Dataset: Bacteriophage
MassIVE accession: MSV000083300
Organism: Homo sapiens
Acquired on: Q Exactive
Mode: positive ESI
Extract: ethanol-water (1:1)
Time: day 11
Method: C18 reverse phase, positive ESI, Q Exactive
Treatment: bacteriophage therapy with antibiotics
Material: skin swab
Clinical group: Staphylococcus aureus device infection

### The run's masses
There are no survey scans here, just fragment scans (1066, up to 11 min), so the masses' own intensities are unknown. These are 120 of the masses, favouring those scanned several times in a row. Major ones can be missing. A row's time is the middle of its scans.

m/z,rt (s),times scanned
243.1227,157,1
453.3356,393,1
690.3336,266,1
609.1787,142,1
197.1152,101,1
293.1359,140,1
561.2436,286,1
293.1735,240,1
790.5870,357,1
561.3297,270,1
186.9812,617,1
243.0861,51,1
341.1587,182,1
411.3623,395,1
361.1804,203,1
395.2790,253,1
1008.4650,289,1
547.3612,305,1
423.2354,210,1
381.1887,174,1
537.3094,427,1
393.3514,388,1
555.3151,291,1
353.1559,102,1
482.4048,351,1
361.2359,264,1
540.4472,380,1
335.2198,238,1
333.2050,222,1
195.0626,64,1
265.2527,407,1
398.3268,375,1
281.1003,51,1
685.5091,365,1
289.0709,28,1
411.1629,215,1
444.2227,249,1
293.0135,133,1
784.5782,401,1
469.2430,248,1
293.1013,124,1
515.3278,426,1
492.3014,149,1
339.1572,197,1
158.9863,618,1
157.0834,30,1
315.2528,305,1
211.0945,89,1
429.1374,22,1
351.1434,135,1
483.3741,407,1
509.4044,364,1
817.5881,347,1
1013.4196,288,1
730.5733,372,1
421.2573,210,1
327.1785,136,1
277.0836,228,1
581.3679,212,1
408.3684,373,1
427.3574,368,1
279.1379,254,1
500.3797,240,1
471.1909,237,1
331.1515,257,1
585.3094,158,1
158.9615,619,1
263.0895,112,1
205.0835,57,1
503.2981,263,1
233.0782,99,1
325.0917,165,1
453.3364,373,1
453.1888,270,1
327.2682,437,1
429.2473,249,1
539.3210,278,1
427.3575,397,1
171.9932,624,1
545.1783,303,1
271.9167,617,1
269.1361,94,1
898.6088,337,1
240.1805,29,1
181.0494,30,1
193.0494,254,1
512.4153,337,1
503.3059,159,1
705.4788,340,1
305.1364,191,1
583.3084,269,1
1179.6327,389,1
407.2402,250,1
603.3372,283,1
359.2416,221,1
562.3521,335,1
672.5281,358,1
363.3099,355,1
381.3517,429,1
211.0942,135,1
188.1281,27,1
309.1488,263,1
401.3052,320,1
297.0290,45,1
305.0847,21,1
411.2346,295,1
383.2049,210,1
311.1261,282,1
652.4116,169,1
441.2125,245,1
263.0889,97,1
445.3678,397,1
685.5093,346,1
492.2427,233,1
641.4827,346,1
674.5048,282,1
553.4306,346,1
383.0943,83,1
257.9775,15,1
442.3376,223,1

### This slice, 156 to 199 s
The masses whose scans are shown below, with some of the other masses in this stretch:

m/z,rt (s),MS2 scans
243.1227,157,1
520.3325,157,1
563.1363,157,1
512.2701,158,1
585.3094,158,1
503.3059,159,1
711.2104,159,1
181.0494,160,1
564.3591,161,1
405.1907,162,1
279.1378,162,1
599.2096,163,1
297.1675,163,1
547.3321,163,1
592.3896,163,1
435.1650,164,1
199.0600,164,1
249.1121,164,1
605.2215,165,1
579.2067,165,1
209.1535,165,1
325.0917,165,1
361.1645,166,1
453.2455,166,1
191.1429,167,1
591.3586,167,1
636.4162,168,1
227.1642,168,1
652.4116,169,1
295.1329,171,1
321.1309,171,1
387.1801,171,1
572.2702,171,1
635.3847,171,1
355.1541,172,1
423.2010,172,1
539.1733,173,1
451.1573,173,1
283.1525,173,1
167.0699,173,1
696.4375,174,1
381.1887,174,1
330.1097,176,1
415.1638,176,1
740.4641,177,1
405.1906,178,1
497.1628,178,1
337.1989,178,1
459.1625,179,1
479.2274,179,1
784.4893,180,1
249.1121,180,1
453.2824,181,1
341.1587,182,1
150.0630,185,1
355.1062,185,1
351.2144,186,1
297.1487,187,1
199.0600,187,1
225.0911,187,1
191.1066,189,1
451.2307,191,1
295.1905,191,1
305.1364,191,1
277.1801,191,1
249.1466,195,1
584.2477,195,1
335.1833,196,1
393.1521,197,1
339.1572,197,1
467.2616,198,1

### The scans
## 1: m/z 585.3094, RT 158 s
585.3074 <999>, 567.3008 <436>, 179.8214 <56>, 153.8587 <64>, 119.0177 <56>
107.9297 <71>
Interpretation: Formula candidates: C30H51O7P2+, score 0.74. Top candidate: [M+H]+ of C30H50O7P2.

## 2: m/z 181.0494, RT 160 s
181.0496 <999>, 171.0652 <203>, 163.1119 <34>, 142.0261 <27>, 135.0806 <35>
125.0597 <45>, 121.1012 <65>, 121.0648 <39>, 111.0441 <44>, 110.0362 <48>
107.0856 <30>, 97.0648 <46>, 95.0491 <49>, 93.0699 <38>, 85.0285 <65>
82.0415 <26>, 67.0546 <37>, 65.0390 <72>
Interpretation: The ion is C9H9O4+.
Peak assignments: m/z 65.0390 C5H5+; m/z 67.0546 C5H7+; m/z 85.0285 C4H5O2+ (loss of C5H4O2); m/z 93.0699 C7H9+ (loss of C2O4); m/z 95.0491 C6H7O+ (loss of C3H2O3); m/z 97.0648 C6H9O+ (loss of C3O3); m/z 110.0362 C6H6O2+•; m/z 111.0441 C6H7O2+ (loss of C3H2O2); m/z 125.0597 C7H9O2+ (loss of C2O2); m/z 142.0261 C6H6O4+•; m/z 181.0496 C9H9O4+ precursor

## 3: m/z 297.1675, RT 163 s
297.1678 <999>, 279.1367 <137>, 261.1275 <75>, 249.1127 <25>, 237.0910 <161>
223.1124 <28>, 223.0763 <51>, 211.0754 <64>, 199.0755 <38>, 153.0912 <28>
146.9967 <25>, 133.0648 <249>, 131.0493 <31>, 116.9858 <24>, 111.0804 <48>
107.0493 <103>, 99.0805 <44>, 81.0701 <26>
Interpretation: Fragments with one fitting formula: 111.0804 C7H11O+, 99.0805 C6H11O+, 81.0701 C6H9+.

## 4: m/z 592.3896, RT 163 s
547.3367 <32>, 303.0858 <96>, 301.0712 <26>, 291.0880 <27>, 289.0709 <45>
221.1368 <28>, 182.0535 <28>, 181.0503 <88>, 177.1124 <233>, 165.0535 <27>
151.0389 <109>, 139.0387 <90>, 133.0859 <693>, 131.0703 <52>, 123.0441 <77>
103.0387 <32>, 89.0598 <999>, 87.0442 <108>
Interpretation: Likely formula C26H54O13 ([M+NH4]+, ion C26H58NO13+). Likely class: Organooxygen compounds.
Peak assignments: m/z 87.0442 C4H7O2+; m/z 89.0598 C4H9O2+; m/z 123.0441 C7H7O2+; m/z 131.0703 C6H11O3+; m/z 133.0859 C6H13O3+; m/z 139.0387 C7H7O3+; m/z 151.0389 C8H7O3+; m/z 177.1124 C8H17O4+; m/z 181.0503 C9H9O4+

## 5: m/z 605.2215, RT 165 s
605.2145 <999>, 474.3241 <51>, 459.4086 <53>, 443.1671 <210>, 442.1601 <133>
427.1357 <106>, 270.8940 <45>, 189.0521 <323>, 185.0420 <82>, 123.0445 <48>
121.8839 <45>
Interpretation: Fragments with one fitting formula: 123.0445 C7H7O2+. Formula candidates: C28H38NaO13+, score 0.30.

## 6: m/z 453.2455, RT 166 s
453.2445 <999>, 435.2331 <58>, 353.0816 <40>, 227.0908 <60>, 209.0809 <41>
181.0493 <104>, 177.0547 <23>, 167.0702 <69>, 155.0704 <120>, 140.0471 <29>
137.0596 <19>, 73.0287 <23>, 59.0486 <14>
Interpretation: Fragments with one fitting formula: 155.0704 C8H11O3+, 73.0287 C3H5O2+, 59.0486 C3H7O+.

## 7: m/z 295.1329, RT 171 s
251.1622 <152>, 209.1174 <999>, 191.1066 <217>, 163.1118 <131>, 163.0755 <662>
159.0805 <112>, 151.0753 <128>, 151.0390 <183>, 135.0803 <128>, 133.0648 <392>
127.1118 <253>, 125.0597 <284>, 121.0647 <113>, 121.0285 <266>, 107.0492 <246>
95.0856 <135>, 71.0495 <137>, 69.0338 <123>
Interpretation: Best ion formula, uncertain: C19H19O3+.
Peak assignments: m/z 69.0338 C4H5O+; m/z 71.0495 C4H7O+; m/z 95.0856 C7H11+; m/z 107.0492 C7H7O+; m/z 121.0285 C7H5O2+; m/z 121.0647 C8H9O+; m/z 125.0597 C7H9O2+; m/z 133.0648 C9H9O+; m/z 135.0803 C9H11O+; m/z 151.0390 C8H7O3+; m/z 151.0753 C9H11O2+; m/z 159.0805 C11H11O+; m/z 163.0755 C10H11O2+; m/z 163.1118 C11H15O+; m/z 191.1066 C12H15O2+

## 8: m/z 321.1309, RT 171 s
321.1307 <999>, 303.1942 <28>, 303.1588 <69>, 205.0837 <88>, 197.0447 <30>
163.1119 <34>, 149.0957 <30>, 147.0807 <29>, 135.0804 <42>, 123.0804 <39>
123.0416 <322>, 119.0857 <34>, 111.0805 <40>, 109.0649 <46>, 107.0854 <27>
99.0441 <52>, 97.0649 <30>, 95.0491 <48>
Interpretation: Likely formula C15H22O6 ([M+Na]+, ion C15H22NaO6+).
Peak assignments: m/z 95.0491 C6H7O+; m/z 97.0649 C6H9O+; m/z 99.0441 C5H7O2+; m/z 107.0854 C8H11+; m/z 109.0649 C7H9O+; m/z 111.0805 C7H11O+; m/z 119.0857 C9H11+; m/z 123.0416 C5H8NaO2+; m/z 123.0804 C8H11O+; m/z 135.0804 C9H11O+; m/z 147.0807 C10H11O+; m/z 149.0957 C10H13O+; m/z 163.1119 C11H15O+; m/z 197.0447 C9H9O5+; m/z 205.0837 C10H14NaO3+; m/z 321.1307 C15H22NaO6+ precursor

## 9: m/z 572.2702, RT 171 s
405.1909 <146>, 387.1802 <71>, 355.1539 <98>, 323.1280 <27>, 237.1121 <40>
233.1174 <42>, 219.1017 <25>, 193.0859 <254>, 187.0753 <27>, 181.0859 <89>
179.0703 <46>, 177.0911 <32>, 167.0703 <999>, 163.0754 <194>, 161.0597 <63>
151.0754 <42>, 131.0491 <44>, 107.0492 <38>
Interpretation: [M+NH4]+ of C27H38O12; a weak lead is Ssioriside, COc1cc(CC(CO)C(COC2OCC(O)C(O)C2O)Cc2cc(OC)c(O)c(OC)c2)cc(OC)c1O or something close to it. Likely class: Lignan glycosides.
Peak assignments: m/z 131.0491 C9H7O+; m/z 151.0754 C9H11O2+; m/z 161.0597 C10H9O2+; m/z 163.0754 C10H11O2+; m/z 167.0703 C9H11O3+; m/z 179.0703 C10H11O3+; m/z 181.0859 C10H13O3+; m/z 193.0859 C11H13O3+; m/z 233.1174 C14H17O3+; m/z 237.1121 C13H17O4+; m/z 405.1909 C22H29O7+

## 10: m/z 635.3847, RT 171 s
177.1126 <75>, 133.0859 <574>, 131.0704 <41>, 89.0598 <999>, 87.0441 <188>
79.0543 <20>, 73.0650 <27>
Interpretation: [M+H]+ of C28H58O15, probably HO-PEG14-OH, OCCOCCOCCOCCOCCOCCOCCOCCOCCOCCOCCOCCOCCOCCO. Likely class: Organooxygen compounds.
Candidates for C28H58O15 [M+H]+, with the chance of each: 0.83 HO-PEG14-OH, OCCOCCOCCOCCOCCOCCOCCOCCOCCOCCOCCOCCOCCOCCO; 0.17 none of these
Peak assignments: m/z 87.0441 C4H7O2+; m/z 89.0598 C4H9O2+ (piece *CCOCCO); m/z 131.0704 C6H11O3+; m/z 133.0859 C6H13O3+ (piece *CCOCCOCCO); m/z 177.1126 C8H17O4+ (piece *CCOCCOCCOCCO)

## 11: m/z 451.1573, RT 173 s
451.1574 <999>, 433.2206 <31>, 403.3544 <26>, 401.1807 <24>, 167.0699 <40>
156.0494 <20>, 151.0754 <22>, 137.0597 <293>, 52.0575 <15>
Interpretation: Best ion formula, uncertain: C20H28NaO10+. A better scan would help confirm this.
Peak assignments: m/z 137.0597 C8H9O2+; m/z 151.0754 C9H11O2+; m/z 167.0699 C9H11O3+; m/z 451.1574 C20H28NaO10+ precursor

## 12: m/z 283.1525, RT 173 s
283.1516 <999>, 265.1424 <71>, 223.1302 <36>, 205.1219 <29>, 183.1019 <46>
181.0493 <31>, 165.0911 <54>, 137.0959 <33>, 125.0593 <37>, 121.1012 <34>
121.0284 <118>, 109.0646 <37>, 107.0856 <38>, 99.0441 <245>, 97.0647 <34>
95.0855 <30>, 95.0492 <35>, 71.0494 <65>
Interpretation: Losses from the precursor: H2O to 265.1424. Fragments with one fitting formula: 165.0911 C10H13O2+, 137.0959 C9H13O+, 121.1012 C9H13+, 109.0646 C7H9O+, 107.0856 C8H11+, 99.0441 C5H7O2+, 97.0647 C6H9O+, 95.0855 C7H11+, 95.0492 C6H7O+, 71.0494 C4H7O+.

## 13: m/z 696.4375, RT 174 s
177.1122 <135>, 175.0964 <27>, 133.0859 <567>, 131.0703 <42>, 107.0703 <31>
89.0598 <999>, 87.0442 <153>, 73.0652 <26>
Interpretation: [M+NH4]+ of C30H62O16, probably HO-PEG15-OH, OCCOCCOCCOCCOCCOCCOCCOCCOCCOCCOCCOCCOCCOCCOCCO. Likely class: Organooxygen compounds.
Candidates for C30H62O16 [M+NH4]+, with the chance of each: 0.89 HO-PEG15-OH, OCCOCCOCCOCCOCCOCCOCCOCCOCCOCCOCCOCCOCCOCCOCCO; 0.11 none of these
Peak assignments: m/z 87.0442 C4H7O2+; m/z 89.0598 C4H9O2+ (piece *CCOCCO); m/z 131.0703 C6H11O3+; m/z 133.0859 C6H13O3+ (piece *CCOCCOCCO); m/z 177.1122 C8H17O4+ (piece *CCOCCOCCOCCO)

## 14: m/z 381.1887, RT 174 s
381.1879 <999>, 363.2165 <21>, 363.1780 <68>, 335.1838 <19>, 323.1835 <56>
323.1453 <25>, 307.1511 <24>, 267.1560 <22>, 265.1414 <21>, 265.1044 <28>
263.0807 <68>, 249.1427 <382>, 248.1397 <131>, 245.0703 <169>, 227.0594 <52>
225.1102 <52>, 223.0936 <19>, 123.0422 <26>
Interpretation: Best ion formula, uncertain: C18H30NaO7+. A better scan would help confirm this.

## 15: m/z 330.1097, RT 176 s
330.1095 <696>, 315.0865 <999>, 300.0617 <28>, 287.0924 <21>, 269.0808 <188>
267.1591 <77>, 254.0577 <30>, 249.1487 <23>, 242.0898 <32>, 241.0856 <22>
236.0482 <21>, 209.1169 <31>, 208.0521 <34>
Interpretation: Reads as metal adduct ion.

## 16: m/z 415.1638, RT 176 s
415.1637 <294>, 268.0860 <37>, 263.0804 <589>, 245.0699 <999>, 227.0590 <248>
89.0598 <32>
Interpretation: Not annotated.

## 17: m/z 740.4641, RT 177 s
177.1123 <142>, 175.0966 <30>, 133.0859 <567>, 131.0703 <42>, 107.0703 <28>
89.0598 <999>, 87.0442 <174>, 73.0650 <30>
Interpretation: [M+NH4]+ of C32H66O17, probably HO-PEG16-OH, OCCOCCOCCOCCOCCOCCOCCOCCOCCOCCOCCOCCOCCOCCOCCOCCO. Likely class: Organooxygen compounds.
Candidates for C32H66O17 [M+NH4]+, with the chance of each: 0.84 HO-PEG16-OH, OCCOCCOCCOCCOCCOCCOCCOCCOCCOCCOCCOCCOCCOCCOCCOCCO; 0.16 none of these
Peak assignments: m/z 87.0442 C4H7O2+; m/z 89.0598 C4H9O2+ (piece *CCOCCO); m/z 131.0703 C6H11O3+; m/z 133.0859 C6H13O3+ (piece *CCOCCOCCO); m/z 177.1123 C8H17O4+ (piece *CCOCCOCCOCCO)

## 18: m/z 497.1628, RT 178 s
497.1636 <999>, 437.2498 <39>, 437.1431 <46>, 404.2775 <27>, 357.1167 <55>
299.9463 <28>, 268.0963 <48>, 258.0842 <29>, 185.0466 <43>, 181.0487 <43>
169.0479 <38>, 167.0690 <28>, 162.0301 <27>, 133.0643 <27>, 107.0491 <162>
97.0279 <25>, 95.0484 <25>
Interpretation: Best ion formula, uncertain: C21H30NaO12+.
Candidates for C21H30O12 [M+Na]+, with the chance of each: 0.10 CC(C)CC(O)(C(=O)OCc1ccc(OC2OC(CO)C(O)C(O)C2O)cc1)C(O)C(=O)O; 0.06 CCC(C)C(O)(C(=O)OCc1ccc(OC2OC(CO)C(O)C(O)C2O)cc1)C(O)C(=O)O; 0.05 CC(C)CC(O)(C(=O)O)C(O)C(=O)OCc1ccc(OC2OC(CO)C(O)C(O)C2O)cc1; 0.03 CCC(C)C(O)(C(=O)O)C(O)C(=O)OCc1ccc(OC2OC(CO)C(O)C(O)C2O)cc1; 0.76 none of these
Peak assignments: m/z 95.0484 C6H7O+; m/z 97.0279 C5H5O2+; m/z 107.0491 C7H7O+; m/z 133.0643 C9H9O+; m/z 169.0479 C6H10NaO4+; m/z 181.0487 C9H9O4+; m/z 357.1167 C14H22NaO9+; m/z 437.1431 C19H26NaO10+ (loss of C2H4O2); m/z 497.1636 C21H30NaO12+ precursor

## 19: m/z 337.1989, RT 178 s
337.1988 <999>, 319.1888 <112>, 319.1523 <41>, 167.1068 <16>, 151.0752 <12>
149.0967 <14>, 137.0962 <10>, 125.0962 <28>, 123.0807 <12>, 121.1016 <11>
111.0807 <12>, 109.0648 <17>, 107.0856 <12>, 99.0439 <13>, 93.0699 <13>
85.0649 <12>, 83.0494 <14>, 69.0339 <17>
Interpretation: Best ion formula, uncertain: C17H30NaO5+. A better scan would help confirm this.
Peak assignments: m/z 69.0339 C4H5O+; m/z 83.0494 C5H7O+; m/z 85.0649 C5H9O+; m/z 93.0699 C7H9+; m/z 99.0439 C5H7O2+; m/z 107.0856 C8H11+; m/z 109.0648 C7H9O+; m/z 111.0807 C7H11O+; m/z 121.1016 C9H13+; m/z 123.0807 C8H11O+; m/z 125.0962 C8H13O+; m/z 137.0962 C9H13O+; m/z 149.0967 C10H13O+; m/z 151.0752 C9H11O2+; m/z 167.1068 C10H15O2+; m/z 319.1888 C17H28NaO4+ (loss of H2O); m/z 337.1988 C17H30NaO5+ precursor

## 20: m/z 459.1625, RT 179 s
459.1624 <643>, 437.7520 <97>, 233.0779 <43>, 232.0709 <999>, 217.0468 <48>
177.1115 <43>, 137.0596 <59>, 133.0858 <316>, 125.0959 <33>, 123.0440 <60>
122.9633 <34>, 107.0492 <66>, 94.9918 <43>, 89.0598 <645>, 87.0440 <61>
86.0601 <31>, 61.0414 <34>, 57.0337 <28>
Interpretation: [M+Na]+ of C22H28O9; best candidate, uncertain: COc1cc(C(O)C(CO)Oc2c(OC)cc(C=CCO)cc2OC)cc(OC)c1O.
Candidates for C22H28O9 [M+Na]+, with the chance of each: 0.52 COc1cc(C(O)C(CO)Oc2c(OC)cc(C=CCO)cc2OC)cc(OC)c1O; 0.48 none of these
Peak assignments: m/z 87.0440 C4H7O2+; m/z 89.0598 C4H9O2+; m/z 107.0492 C7H7O+; m/z 123.0440 C7H7O2+; m/z 133.0858 C6H13O3+; m/z 137.0596 C8H9O2+; m/z 177.1115 C8H17O4+; m/z 217.0468 C10H10NaO4+; m/z 232.0709 C11H13NaO4+•; m/z 233.0779 C11H14NaO4+; m/z 459.1624 C22H28NaO9+ precursor

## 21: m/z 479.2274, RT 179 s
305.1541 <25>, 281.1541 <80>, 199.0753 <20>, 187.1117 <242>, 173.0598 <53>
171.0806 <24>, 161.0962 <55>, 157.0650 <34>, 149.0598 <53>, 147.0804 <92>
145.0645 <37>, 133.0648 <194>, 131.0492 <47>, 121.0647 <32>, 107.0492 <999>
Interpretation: [M+H]+ of C25H34O9; a weak lead is OCC1OC(OC(CCc2ccc(O)cc2)CC(O)CCc2ccc(O)cc2)C(O)C(O)C1O or something close to it.
Peak assignments: m/z 107.0492 C7H7O+; m/z 131.0492 C9H7O+; m/z 133.0648 C9H9O+; m/z 147.0804 C10H11O+; m/z 149.0598 C9H9O2+; m/z 161.0962 C11H13O+; m/z 173.0598 C11H9O2+; m/z 187.1117 C13H15O+; m/z 281.1541 C19H21O2+

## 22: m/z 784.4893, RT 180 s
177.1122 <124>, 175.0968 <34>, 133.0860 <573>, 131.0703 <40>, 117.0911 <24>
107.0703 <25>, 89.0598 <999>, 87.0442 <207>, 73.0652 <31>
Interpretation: [M+NH4]+ of C34H70O18, probably HO-PEG17-OH, OCCOCCOCCOCCOCCOCCOCCOCCOCCOCCOCCOCCOCCOCCOCCOCCOCCO. Likely class: Organooxygen compounds.
Candidates for C34H70O18 [M+NH4]+, with the chance of each: 0.87 HO-PEG17-OH, OCCOCCOCCOCCOCCOCCOCCOCCOCCOCCOCCOCCOCCOCCOCCOCCOCCO; 0.13 none of these
Peak assignments: m/z 87.0442 C4H7O2+; m/z 89.0598 C4H9O2+ (piece *CCOCCO); m/z 131.0703 C6H11O3+; m/z 133.0860 C6H13O3+ (piece *CCOCCOCCO); m/z 177.1122 C8H17O4+ (piece *CCOCCOCCOCCO)

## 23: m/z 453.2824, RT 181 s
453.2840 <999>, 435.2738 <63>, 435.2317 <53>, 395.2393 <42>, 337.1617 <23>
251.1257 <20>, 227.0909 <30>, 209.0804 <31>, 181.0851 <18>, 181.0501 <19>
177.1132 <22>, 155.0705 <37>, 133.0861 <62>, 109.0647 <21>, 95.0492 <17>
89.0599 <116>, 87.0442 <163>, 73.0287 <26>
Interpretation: Best ion formula, uncertain: C23H42NaO7+. The call may need more than this one scan.
Peak assignments: m/z 73.0287 C3H5O2+; m/z 87.0442 C4H7O2+; m/z 89.0599 C4H9O2+; m/z 95.0492 C6H7O+; m/z 109.0647 C7H9O+; m/z 133.0861 C6H13O3+; m/z 155.0705 C8H11O3+; m/z 181.0501 C9H9O4+; m/z 181.0851 C10H13O3+; m/z 209.0804 C11H13O4+; m/z 227.0909 C11H15O5+; m/z 251.1257 C12H20NaO4+; m/z 337.1617 C16H26NaO6+; m/z 395.2393 C20H36NaO6+ (loss of C3H6O); m/z 453.2840 C23H42NaO7+ precursor

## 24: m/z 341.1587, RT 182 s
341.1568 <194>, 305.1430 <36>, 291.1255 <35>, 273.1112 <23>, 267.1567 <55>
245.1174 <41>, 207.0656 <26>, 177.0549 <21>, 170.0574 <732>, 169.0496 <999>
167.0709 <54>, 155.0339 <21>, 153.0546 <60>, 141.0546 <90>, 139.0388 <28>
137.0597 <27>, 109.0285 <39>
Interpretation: Best ion formula, uncertain: C17H25O7+. This ion alone may not settle the call.
Peak assignments: m/z 141.0546 C7H9O3+; m/z 153.0546 C8H9O3+; m/z 167.0709 C9H11O3+; m/z 169.0496 C8H9O4+; m/z 170.0574 C8H10O4+•; m/z 245.1174 C15H17O3+; m/z 341.1568 C17H25O7+ precursor

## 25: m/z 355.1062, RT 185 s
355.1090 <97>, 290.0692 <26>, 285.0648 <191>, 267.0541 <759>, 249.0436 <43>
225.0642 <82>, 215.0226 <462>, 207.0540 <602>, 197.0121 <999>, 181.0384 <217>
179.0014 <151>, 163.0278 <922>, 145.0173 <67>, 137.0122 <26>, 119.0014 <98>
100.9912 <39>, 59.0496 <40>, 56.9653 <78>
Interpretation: Reads as metal adduct ion.

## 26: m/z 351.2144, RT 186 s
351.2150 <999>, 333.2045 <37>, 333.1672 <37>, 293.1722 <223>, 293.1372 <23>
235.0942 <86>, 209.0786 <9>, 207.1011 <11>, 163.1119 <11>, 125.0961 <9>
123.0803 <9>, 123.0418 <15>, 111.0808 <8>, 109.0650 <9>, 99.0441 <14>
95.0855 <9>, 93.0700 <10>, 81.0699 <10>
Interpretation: Best ion formula, uncertain: C18H32NaO5+.
Peak assignments: m/z 81.0699 C6H9+; m/z 93.0700 C7H9+; m/z 99.0441 C5H7O2+; m/z 123.0418 C5H8NaO2+; m/z 125.0961 C8H13O+; m/z 163.1119 C11H15O+; m/z 235.0942 C11H16NaO4+; m/z 293.1722 C15H26NaO4+ (loss of C3H6O); m/z 333.2045 C18H30NaO4+ (loss of H2O); m/z 351.2150 C18H32NaO5+ precursor

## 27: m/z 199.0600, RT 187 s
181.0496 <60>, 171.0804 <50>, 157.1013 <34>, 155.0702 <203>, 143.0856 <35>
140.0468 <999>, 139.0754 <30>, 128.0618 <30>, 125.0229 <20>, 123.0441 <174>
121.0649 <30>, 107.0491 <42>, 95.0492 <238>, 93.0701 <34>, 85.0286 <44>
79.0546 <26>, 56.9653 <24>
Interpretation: [M+H]+ of C9H10O5, probably Syringic acid, COc1cc(C(=O)O)cc(OC)c1O. Likely class: Benzene and substituted derivatives.
Candidates for C9H10O5 [M+H]+, with the chance of each: 0.80 Syringic acid, COc1cc(C(=O)O)cc(OC)c1O; 0.20 none of these
Peak assignments: m/z 85.0286 C4H5O2+; m/z 95.0492 C6H7O+; m/z 107.0491 C7H7O+ (loss of C2H4O4); m/z 123.0441 C7H7O2+ (loss of C2H4O3); m/z 140.0468 C7H8O3+•; m/z 155.0702 C8H11O3+ (loss of CO2); m/z 181.0496 C9H9O4+ (loss of H2O)

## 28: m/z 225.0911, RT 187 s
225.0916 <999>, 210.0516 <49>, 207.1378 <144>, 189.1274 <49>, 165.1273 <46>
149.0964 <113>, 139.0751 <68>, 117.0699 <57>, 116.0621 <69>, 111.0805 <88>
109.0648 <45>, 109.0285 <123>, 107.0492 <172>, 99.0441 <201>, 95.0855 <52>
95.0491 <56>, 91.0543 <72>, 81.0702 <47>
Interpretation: Likely formula C15H12O2 ([M+H]+, ion C15H13O2+).

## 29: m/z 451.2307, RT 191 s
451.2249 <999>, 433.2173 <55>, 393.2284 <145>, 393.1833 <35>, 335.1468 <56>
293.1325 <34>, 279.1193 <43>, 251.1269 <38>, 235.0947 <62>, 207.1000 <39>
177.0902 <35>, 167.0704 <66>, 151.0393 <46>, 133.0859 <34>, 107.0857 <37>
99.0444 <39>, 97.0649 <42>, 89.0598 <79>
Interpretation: Fragments with one fitting formula: 167.0704 C9H11O3+, 133.0859 C6H13O3+, 107.0857 C8H11+, 99.0444 C5H7O2+, 97.0649 C6H9O+, 89.0598 C4H9O2+. Often a marker: 133.0859 (polyethylene glycol unit), 89.0598 (polyethylene glycol unit); isomers are possible.

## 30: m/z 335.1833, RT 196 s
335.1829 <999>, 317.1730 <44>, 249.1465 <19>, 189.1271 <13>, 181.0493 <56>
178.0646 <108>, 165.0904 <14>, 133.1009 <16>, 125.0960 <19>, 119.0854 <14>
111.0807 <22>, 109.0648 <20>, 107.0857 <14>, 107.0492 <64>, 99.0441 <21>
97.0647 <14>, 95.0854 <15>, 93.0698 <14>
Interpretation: Likely formula C17H28O5 ([M+Na]+, ion C17H28NaO5+). A better scan would help confirm this.
Candidates for C17H28O5 [M+Na]+, with the chance of each: 0.12 Neomethynolide, CC1CC(C)C(O)C(C)C(=O)OC(C(C)O)C(C)C=CC1=O; 0.04 Methynolide, CCC1OC(=O)C(C)C(O)C(C)CC(C)C(=O)C=CC1(C)O; 0.04 CC1=CCCC(C)(O)C(C)OC(=O)C=CC(C)(O)CCC1O (in silico); 0.80 none of these
Peak assignments: m/z 93.0698 C7H9+; m/z 95.0854 C7H11+; m/z 97.0647 C6H9O+; m/z 99.0441 C5H7O2+; m/z 107.0492 C7H7O+; m/z 107.0857 C8H11+; m/z 109.0648 C7H9O+; m/z 111.0807 C7H11O+; m/z 119.0854 C9H11+; m/z 125.0960 C8H13O+; m/z 133.1009 C10H13+; m/z 165.0904 C10H13O2+; m/z 181.0493 C9H9O4+; m/z 189.1271 C13H17O+; m/z 249.1465 C13H22NaO3+ (loss of C4H6O2); m/z 317.1730 C17H26NaO4+ (loss of H2O); m/z 335.1829 C17H28NaO5+ precursor

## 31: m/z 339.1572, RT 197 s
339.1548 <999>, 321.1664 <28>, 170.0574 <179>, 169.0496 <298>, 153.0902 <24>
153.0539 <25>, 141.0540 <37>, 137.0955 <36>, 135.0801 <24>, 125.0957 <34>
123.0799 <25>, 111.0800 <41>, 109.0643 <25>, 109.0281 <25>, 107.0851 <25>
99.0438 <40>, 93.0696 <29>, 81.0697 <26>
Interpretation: Fragments with one fitting formula: 169.0496 C8H9O4+, 135.0801 C9H11O+, 125.0957 C8H13O+, 109.0281 C6H5O2+, 107.0851 C8H11+, 99.0438 C5H7O2+, 93.0696 C7H9+, 81.0697 C6H9+.

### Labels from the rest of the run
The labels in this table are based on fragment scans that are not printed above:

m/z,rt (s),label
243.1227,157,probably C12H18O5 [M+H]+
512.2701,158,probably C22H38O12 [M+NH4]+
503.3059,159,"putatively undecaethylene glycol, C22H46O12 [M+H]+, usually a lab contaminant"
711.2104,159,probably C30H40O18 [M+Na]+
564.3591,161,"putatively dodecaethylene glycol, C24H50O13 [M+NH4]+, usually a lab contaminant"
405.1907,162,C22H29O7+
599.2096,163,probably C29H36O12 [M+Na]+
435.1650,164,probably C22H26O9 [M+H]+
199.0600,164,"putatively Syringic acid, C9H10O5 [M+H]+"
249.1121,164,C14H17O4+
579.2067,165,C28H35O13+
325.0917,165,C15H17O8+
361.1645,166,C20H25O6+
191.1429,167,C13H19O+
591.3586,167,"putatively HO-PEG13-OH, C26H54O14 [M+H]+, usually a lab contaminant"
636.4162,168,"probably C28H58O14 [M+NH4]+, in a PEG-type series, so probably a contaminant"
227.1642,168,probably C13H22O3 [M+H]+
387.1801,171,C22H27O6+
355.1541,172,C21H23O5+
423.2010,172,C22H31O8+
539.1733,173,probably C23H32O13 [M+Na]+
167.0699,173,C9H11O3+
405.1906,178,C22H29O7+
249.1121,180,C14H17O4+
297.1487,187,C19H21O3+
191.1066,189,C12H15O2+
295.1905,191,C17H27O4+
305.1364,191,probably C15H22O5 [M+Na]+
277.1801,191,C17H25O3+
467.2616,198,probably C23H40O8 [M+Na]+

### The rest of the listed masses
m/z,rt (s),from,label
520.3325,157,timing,"probably [M+NH4]+ of the molecule that gives 503.3059 (putatively undecaethylene glycol), usually a lab contaminant"
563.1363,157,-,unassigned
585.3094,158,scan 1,unassigned
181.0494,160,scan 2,C9H9O4+
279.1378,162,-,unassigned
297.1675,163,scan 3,unassigned
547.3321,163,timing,"probably [M+H]+ of the molecule that gives 564.3591 (putatively dodecaethylene glycol), usually a lab contaminant"
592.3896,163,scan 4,"probably C26H54O13 [M+NH4]+, in a PEG-type series, so probably a contaminant"
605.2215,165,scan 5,unassigned
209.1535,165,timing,probably [M+H-H2O]+ of the molecule that gives 227.1642 (C13H22O3)
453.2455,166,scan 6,unassigned
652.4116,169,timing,"probably [M+NH4]+ of the molecule that gives 635.3847 (likely HO-PEG14-OH), usually a lab contaminant"
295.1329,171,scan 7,tentatively C19H19O3+
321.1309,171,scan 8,probably C15H22O6 [M+Na]+
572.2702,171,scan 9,"tentatively Ssioriside or an isomer, C27H38O12 [M+NH4]+"
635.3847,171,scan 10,"likely HO-PEG14-OH, C28H58O15 [M+H]+, usually a lab contaminant"
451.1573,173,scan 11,tentatively C20H28NaO10+
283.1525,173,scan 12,unassigned
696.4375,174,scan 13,"likely HO-PEG15-OH, C30H62O16 [M+NH4]+, usually a lab contaminant"
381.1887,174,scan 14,tentatively C18H30NaO7+
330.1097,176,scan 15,probably a metal adduct ion
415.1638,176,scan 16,unassigned
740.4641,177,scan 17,"likely HO-PEG16-OH, C32H66O17 [M+NH4]+, usually a lab contaminant"
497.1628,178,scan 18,tentatively C21H30NaO12+
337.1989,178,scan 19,tentatively C17H30NaO5+
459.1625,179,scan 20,"tentatively COc1cc(C(O)C(CO)Oc2c(OC)cc(C=CCO)cc2OC)cc(OC)c1O, C22H28O9 [M+Na]+"
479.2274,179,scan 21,"tentatively OCC1OC(OC(CCc2ccc(O)cc2)CC(O)CCc2ccc(O)cc2)C(O)C(O)C1O or an isomer, C25H34O9 [M+H]+"
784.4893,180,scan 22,"likely HO-PEG17-OH, C34H70O18 [M+NH4]+, usually a lab contaminant"
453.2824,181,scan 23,tentatively C23H42NaO7+
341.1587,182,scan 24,tentatively C17H25O7+
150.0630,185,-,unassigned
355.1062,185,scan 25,probably a metal adduct ion
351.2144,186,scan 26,tentatively C18H32NaO5+
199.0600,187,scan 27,"likely Syringic acid, C9H10O5 [M+H]+"
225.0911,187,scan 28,probably C15H12O2 [M+H]+
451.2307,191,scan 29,unassigned
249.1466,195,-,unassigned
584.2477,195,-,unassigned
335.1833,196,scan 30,probably C17H28O5 [M+Na]+
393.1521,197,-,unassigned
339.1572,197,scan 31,unassigned

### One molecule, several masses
- At 159 s, 2 masses probably come from one molecule, putatively undecaethylene glycol (C22H46O12), usually a lab contaminant: 503.3059 [M+H]+ and 520.3325 [M+NH4]+.
- At 161 s, 2 masses probably come from one molecule, putatively dodecaethylene glycol (C24H50O13), usually a lab contaminant: 564.3591 [M+NH4]+ and 547.3321 [M+H]+.
- At 168 s, 2 masses probably come from one molecule, C13H22O3: 227.1642 [M+H]+ and 209.1535 [M+H-H2O]+.
- At 171 s, 2 masses probably come from one molecule, likely HO-PEG14-OH (C28H58O15), usually a lab contaminant: 635.3847 [M+H]+ and 652.4116 [M+NH4]+.